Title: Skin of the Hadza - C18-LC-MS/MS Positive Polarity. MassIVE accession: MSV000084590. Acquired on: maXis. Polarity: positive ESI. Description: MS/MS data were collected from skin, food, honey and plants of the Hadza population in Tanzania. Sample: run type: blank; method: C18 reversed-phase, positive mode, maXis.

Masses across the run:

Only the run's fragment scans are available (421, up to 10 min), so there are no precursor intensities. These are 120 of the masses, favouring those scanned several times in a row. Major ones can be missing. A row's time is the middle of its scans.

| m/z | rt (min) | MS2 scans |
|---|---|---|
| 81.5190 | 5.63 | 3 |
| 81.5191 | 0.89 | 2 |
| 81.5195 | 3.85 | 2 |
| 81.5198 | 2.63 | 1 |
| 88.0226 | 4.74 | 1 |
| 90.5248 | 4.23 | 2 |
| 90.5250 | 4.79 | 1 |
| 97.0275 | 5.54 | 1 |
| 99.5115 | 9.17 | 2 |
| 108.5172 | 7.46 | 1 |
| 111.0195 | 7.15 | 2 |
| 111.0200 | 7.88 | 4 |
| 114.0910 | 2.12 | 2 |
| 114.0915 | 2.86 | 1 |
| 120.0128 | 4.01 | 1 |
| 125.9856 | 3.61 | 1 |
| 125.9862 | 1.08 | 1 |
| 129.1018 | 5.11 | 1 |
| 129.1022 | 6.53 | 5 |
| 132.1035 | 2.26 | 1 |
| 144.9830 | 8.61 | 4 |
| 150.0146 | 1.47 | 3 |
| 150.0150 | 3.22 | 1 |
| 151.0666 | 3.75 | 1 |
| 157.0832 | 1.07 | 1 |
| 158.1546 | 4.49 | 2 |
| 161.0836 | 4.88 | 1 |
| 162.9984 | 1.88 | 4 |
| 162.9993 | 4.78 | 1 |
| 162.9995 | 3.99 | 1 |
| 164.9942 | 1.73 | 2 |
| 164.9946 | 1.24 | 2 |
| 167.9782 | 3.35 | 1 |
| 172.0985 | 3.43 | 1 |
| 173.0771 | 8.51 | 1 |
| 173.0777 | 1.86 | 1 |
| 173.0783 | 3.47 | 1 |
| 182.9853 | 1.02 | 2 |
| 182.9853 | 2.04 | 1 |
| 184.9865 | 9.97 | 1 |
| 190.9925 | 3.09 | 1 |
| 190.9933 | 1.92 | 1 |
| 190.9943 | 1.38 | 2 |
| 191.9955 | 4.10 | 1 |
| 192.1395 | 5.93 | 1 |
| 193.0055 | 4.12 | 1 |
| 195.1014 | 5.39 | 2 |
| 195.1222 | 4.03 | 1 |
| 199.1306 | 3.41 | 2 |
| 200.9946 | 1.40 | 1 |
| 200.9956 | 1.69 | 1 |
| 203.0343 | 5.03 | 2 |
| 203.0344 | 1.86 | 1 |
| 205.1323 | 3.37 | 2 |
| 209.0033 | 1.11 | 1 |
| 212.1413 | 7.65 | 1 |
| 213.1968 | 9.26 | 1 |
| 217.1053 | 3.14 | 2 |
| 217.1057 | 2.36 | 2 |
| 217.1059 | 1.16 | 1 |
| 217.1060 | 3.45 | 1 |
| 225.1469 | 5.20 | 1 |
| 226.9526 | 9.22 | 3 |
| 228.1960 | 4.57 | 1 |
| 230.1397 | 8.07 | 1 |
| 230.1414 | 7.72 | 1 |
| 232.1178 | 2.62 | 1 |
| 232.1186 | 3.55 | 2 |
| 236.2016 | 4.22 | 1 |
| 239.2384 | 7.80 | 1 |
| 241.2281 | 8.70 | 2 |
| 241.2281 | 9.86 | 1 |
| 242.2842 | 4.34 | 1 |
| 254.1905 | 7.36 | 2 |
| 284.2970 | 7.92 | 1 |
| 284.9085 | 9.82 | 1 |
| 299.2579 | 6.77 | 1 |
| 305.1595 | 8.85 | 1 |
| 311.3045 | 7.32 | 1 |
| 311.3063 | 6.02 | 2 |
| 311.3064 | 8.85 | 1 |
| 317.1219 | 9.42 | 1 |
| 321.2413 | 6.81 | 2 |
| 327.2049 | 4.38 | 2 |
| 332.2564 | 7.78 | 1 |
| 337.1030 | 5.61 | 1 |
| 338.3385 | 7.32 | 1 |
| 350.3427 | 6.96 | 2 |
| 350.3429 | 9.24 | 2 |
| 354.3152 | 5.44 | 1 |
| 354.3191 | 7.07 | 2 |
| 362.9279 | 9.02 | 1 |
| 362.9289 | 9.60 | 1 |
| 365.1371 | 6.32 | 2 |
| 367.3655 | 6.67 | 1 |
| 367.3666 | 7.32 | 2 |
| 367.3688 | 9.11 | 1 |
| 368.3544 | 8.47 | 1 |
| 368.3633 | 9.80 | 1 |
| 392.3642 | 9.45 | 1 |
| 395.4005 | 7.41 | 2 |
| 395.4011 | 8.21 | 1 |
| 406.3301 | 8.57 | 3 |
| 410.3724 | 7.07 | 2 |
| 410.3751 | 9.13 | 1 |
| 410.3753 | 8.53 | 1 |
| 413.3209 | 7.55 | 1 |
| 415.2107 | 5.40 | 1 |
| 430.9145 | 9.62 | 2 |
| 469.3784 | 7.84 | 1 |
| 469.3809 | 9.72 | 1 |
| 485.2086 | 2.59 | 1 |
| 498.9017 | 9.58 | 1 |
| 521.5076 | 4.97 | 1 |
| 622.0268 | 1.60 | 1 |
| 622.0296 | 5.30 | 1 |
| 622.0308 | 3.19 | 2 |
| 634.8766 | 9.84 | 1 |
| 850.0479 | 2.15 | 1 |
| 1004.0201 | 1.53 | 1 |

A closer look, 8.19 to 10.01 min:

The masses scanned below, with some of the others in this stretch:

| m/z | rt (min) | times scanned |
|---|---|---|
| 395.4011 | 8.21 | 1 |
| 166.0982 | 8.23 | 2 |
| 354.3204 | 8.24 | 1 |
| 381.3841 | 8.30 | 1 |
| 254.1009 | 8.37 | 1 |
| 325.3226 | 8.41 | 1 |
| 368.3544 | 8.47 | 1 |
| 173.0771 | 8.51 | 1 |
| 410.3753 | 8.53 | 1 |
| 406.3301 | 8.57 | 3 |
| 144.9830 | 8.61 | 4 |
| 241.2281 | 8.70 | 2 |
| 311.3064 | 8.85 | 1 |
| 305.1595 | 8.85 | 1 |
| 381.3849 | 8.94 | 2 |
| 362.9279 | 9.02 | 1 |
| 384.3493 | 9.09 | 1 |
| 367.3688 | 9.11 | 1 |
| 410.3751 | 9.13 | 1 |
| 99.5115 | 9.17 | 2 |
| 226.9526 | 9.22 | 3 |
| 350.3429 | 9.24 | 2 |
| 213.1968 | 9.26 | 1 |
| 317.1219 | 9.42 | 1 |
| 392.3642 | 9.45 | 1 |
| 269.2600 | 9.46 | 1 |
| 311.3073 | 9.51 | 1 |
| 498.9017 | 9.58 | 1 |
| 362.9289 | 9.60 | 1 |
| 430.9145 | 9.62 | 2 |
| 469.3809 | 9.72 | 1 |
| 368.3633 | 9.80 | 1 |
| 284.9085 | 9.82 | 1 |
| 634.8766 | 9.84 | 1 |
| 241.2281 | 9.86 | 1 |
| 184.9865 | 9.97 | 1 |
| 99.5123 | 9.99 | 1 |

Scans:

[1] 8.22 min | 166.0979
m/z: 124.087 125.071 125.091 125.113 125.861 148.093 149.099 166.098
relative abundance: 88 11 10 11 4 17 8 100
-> C8H12N3O+; most likely C8H11N3O as [M+H]+. No structure assigned. Likely class: Organonitrogen compounds. This scan alone may not settle the call.
Peaks:
  166.098: C8H12N3O+ precursor
  125.071: C6H9N2O+
  124.087: C6H10N3+

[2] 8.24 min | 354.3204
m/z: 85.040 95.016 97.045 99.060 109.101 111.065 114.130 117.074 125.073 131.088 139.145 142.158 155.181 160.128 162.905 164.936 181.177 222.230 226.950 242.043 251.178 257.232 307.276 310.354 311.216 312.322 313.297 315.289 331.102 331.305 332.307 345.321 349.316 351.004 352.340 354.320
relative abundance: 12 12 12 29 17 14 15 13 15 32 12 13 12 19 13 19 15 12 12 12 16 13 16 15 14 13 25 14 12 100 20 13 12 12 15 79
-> By mass alone: 155.181 C11H23+, 142.158 C9H20N+, 85.040 C3H5N2O+.

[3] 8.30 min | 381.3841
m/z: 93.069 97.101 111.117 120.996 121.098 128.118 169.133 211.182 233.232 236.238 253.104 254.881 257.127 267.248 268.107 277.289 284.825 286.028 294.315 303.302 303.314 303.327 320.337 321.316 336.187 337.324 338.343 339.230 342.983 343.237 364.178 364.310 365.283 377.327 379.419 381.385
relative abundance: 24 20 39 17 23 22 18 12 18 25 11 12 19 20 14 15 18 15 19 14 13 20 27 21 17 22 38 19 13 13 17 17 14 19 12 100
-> By mass alone: 128.118 C6H14N3+, 111.117 C8H15+, 97.101 C7H13+.

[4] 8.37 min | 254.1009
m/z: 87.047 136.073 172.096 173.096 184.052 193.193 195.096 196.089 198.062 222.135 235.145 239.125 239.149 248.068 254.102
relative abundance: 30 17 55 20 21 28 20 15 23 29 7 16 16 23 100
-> Likely 2-[acetyl(2-acetyloxyethyl)amino]ethyl acetate, CC(=O)OCCN(CCOC(C)=O)C(C)=O (C10H17NO5, [M+Na]+).

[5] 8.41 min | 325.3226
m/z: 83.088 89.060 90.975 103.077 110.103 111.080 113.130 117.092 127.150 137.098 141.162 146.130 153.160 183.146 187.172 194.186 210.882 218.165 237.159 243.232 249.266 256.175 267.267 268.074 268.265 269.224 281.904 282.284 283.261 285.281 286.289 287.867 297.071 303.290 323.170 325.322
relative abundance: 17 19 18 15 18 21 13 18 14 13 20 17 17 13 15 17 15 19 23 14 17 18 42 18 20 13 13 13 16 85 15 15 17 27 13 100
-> By mass alone: 127.150 C9H19+, 103.077 C5H11O2+, 89.060 C4H9O2+. Commonly read as 89.060 (polyethylene glycol unit), though other structures fit.

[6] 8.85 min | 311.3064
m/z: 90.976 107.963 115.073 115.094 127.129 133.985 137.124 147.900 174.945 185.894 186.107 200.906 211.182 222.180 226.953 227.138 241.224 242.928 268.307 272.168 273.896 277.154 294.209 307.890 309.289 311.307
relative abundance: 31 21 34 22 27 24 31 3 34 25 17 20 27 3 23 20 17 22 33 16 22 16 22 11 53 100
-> Best ion formula, uncertain: C19H39N2O+. Much of the strong signal is not assigned to this ion.

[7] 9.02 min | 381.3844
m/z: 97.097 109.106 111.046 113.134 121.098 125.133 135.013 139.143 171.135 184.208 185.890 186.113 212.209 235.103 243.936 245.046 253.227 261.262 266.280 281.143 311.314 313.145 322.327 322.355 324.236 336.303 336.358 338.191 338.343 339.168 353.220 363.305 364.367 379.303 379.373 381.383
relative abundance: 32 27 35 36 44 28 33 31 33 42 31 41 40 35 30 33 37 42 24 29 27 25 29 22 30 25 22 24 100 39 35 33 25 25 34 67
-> By mass alone: 125.133 C9H17+, 113.134 C8H17+.

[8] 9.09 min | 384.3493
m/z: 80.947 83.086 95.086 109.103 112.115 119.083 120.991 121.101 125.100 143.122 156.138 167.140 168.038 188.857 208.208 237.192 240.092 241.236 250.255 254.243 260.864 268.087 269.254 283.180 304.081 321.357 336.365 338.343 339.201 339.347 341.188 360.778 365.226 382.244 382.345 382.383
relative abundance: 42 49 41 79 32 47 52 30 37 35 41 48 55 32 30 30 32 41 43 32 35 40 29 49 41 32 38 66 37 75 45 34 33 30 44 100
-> Best ion formula, uncertain: C23H46NO3+. Much of the strong signal is not assigned to this ion.

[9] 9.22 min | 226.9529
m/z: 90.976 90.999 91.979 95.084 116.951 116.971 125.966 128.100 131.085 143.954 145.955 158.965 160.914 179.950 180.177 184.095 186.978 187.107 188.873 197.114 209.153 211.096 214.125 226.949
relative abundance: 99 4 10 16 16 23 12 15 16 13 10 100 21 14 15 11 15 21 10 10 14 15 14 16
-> Reads as salt cluster ion. This scan alone may not settle the call.

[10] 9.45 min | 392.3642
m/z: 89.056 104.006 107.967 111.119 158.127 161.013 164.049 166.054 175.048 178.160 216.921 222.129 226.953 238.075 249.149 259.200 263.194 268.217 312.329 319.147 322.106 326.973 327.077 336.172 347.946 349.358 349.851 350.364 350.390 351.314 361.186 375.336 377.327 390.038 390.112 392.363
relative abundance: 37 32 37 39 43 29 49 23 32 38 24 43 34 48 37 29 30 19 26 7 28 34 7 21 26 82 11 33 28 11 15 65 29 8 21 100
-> Best ion formula, uncertain: C24H46N3O+. Much of the strong signal is not assigned to this ion.

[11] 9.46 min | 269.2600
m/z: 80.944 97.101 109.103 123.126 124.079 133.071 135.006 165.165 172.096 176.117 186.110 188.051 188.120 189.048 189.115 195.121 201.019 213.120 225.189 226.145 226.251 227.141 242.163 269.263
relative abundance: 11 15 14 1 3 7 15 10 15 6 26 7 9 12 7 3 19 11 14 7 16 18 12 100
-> By mass alone: 165.165 C12H21+, 109.103 C8H13+, 97.101 C7H13+.

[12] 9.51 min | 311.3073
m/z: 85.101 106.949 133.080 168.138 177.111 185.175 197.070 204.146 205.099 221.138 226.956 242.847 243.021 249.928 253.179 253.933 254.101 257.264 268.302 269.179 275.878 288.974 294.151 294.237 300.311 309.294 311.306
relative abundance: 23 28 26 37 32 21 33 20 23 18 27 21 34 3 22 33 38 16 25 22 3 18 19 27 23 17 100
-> Neutral losses: HNCO to 268.302. By mass alone: 85.101 C6H13+.

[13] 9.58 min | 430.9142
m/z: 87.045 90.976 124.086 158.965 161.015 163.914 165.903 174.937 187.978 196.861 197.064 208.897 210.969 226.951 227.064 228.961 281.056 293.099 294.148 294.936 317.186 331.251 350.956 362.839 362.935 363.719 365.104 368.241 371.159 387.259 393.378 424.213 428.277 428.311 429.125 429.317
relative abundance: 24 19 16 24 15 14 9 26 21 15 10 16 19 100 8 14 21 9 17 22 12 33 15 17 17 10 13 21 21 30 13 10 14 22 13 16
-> Neutral losses: SO3 to 350.956. By mass alone: 87.045 C4H7O2+.

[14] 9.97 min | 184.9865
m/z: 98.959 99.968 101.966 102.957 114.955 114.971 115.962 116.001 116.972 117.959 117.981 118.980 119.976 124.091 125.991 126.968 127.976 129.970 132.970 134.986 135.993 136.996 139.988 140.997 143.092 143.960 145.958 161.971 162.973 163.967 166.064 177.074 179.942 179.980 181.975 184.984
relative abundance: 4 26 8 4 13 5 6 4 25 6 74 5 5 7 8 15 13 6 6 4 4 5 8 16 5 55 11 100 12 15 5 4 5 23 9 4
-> Reads as inorganic or metal-containing ion.

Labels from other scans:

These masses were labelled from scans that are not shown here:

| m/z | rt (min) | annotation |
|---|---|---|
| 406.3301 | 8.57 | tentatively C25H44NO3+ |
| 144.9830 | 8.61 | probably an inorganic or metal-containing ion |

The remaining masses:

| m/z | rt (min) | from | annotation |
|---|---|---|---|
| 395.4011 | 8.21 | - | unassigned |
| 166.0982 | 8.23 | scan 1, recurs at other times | probably C8H11N3O [M+H]+ (perhaps background, or a peak's tail) |
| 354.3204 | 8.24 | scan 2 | unassigned |
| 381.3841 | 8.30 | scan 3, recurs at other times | unassigned (perhaps background, or a peak's tail) |
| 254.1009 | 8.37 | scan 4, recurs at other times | likely 2-[acetyl(2-acetyloxyethyl)amino]ethyl acetate, C10H17NO5 [M+Na]+, usually a lab contaminant (perhaps background, or a peak's tail) |
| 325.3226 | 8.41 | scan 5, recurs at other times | unassigned (perhaps background, or a peak's tail) |
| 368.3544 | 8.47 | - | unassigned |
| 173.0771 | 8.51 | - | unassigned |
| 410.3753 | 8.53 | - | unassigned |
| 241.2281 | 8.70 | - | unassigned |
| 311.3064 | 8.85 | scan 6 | tentatively C19H39N2O+ (the spectrum may be mixed) |
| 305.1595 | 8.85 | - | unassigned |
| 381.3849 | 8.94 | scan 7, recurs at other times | unassigned (perhaps background, or a peak's tail) |
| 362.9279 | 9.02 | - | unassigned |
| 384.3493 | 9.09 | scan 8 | tentatively C23H46NO3+ (the spectrum may be mixed) |
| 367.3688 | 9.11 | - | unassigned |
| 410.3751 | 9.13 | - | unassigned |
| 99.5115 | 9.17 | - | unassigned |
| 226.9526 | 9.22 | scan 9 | probably a salt cluster ion |
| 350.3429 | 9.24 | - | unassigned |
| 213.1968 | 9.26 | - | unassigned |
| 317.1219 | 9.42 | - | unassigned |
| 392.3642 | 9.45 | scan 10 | tentatively C24H46N3O+ (the spectrum may be mixed) |
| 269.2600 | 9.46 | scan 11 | unassigned |
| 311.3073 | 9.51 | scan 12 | unassigned |
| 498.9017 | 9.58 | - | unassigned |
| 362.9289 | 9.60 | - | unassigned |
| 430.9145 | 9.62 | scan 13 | unassigned |
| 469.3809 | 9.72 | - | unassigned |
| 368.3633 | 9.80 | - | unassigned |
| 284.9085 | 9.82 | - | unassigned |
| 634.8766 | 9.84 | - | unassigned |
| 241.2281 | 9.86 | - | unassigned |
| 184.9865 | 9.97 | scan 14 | probably an inorganic or metal-containing ion |
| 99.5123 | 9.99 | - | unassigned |